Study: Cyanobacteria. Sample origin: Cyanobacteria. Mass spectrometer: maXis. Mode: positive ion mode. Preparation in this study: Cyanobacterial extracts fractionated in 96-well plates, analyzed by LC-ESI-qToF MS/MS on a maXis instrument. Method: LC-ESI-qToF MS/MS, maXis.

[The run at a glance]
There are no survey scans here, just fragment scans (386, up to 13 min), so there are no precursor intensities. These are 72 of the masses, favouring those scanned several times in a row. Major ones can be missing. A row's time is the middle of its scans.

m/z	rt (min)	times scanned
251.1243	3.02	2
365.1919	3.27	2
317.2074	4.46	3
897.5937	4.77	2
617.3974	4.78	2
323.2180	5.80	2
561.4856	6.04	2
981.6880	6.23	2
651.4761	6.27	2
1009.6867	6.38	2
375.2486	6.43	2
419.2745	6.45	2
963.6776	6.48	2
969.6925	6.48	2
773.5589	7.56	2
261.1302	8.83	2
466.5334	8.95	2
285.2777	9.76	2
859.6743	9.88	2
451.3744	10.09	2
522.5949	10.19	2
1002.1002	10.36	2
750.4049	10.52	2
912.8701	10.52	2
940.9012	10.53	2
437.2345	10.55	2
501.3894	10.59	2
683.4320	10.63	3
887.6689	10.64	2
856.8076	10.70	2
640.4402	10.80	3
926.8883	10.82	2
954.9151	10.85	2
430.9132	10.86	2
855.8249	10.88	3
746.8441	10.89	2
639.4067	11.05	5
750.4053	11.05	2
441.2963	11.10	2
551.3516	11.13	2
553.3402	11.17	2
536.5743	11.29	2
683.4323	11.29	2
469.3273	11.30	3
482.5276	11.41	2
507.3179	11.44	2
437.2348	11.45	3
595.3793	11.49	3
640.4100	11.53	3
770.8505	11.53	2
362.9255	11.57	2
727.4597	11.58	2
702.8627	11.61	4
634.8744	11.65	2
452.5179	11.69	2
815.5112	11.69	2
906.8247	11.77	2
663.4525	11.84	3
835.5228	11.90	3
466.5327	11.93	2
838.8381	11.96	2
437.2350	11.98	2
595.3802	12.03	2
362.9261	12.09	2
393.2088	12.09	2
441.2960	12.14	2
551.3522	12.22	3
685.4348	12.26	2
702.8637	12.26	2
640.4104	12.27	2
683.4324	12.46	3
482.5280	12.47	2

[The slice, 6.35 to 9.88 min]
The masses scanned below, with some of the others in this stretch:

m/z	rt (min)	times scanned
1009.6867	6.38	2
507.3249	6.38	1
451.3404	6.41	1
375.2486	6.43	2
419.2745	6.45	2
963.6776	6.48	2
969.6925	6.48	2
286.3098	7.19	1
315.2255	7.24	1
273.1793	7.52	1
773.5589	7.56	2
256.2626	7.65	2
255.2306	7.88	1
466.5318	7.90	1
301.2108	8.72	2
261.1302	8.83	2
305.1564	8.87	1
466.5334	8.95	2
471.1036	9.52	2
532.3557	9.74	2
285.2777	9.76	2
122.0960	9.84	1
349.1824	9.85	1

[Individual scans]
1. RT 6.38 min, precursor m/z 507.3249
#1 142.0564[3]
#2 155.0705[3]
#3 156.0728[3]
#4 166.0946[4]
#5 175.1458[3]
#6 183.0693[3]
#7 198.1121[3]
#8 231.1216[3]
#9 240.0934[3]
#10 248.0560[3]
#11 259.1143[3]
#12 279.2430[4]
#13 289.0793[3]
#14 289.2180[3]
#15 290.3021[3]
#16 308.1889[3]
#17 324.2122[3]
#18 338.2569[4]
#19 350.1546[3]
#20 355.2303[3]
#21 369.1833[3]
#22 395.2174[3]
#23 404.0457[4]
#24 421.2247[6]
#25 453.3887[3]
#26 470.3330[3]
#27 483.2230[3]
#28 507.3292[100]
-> Tentative composition C27H48NaO7+. This ion alone may not settle the call.

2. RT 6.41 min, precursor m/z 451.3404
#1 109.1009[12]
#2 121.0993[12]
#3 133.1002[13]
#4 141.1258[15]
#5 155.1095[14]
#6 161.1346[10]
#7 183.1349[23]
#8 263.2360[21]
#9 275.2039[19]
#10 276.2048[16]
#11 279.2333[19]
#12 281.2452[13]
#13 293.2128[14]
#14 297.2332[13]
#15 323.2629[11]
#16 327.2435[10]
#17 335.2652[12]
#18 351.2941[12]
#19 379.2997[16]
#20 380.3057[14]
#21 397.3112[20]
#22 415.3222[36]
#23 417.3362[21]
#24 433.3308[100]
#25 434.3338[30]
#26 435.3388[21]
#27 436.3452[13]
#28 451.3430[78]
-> Neutral losses: H2O to 433.3308, 3 H2O to 397.3112. Tentative composition C27H47O5+.

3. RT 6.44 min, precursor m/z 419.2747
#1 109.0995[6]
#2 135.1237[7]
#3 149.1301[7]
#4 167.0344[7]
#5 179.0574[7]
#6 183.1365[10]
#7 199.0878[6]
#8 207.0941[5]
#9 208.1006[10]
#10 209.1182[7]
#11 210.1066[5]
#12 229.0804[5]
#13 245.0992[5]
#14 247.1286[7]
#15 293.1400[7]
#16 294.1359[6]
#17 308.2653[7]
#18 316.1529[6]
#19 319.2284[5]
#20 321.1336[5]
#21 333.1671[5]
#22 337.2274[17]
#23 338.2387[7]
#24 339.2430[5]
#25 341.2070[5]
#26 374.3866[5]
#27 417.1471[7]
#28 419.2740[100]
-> Tentative composition C23H40NaO5+. This ion alone may not settle the call.

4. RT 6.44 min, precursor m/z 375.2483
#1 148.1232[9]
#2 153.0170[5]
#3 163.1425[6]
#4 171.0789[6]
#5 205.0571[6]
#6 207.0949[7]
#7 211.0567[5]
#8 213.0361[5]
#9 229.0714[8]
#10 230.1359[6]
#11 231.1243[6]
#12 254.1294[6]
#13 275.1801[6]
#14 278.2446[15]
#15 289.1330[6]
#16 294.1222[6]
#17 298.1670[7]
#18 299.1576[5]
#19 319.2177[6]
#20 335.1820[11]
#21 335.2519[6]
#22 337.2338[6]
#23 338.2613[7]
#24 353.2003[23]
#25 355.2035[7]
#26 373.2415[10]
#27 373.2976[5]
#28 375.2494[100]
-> Tentative composition C21H36NaO4+. This ion alone may not settle the call.

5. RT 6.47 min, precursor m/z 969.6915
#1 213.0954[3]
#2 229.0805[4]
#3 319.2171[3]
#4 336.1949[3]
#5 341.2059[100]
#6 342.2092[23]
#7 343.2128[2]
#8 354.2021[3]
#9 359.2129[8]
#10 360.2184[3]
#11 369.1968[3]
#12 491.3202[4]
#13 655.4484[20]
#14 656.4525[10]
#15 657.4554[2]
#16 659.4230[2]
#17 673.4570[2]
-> Tentative composition C54H97O14+. This ion alone may not settle the call. Much of the strong signal is not assigned to this ion.

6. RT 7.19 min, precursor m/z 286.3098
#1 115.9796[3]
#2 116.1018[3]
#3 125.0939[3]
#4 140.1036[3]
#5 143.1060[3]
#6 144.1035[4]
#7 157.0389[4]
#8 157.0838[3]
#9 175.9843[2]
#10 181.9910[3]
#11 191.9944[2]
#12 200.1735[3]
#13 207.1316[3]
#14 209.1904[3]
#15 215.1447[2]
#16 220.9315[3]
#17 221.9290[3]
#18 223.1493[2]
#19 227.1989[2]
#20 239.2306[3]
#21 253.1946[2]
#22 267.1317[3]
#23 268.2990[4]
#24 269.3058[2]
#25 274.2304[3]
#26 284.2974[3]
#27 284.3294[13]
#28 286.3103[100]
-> Neutral losses: H2O to 268.2990. Tentative composition C18H40NO+. A better scan would help confirm this.

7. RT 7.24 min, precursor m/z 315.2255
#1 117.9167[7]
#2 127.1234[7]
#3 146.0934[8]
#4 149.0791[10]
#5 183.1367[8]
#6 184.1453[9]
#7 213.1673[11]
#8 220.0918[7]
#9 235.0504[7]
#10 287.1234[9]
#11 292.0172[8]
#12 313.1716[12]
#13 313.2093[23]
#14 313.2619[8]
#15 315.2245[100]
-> Tentative composition C14H32N2NaO4+. This ion alone may not settle the call.

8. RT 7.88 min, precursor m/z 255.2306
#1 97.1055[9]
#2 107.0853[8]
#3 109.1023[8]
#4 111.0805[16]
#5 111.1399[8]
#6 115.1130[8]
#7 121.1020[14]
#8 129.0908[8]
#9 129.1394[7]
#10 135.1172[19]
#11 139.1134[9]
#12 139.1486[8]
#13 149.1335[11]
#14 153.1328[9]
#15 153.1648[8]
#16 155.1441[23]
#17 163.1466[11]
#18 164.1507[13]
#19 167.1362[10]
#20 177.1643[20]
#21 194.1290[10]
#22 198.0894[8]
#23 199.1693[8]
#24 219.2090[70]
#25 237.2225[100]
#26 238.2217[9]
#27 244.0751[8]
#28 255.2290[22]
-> Fragment formulas: 237.2225 C16H29O+, 219.2090 C16H27+, 177.1643 C13H21+, 155.1441 C10H19O+. Ion formula C16H31O2+; adduct and structure open.

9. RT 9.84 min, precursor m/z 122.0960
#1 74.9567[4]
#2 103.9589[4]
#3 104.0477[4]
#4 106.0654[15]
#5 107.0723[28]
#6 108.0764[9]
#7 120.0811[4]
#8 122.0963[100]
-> Likely formula C8H11N ([M+H]+, ion C8H12N+).
Possible structures for C8H11N [M+H]+ (probability): N,N-Dimethylaniline, CN(C)c1ccccc1 0.25; 2,4,6-Trimethylpyridine, Cc1cc(C)nc(C)c1 0.11; something else 0.64

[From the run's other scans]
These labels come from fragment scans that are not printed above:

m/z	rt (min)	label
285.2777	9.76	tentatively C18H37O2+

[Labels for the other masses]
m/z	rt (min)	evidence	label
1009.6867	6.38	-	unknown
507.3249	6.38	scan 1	tentatively C27H48NaO7+
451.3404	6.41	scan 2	tentatively C27H47O5+
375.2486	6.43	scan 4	tentatively C21H36NaO4+
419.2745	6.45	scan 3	tentatively C23H40NaO5+
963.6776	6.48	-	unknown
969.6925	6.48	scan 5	tentatively C54H97O14+ (the spectrum may be mixed)
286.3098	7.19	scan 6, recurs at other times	tentatively C18H40NO+ (perhaps background, or a peak's tail)
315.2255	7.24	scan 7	tentatively C14H32N2NaO4+
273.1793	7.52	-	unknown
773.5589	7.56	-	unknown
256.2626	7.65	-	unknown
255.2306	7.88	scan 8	C16H31O2+
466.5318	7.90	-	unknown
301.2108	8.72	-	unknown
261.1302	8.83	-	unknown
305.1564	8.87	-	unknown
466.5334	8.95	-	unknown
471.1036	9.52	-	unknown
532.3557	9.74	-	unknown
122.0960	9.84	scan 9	probably C8H11N [M+H]+
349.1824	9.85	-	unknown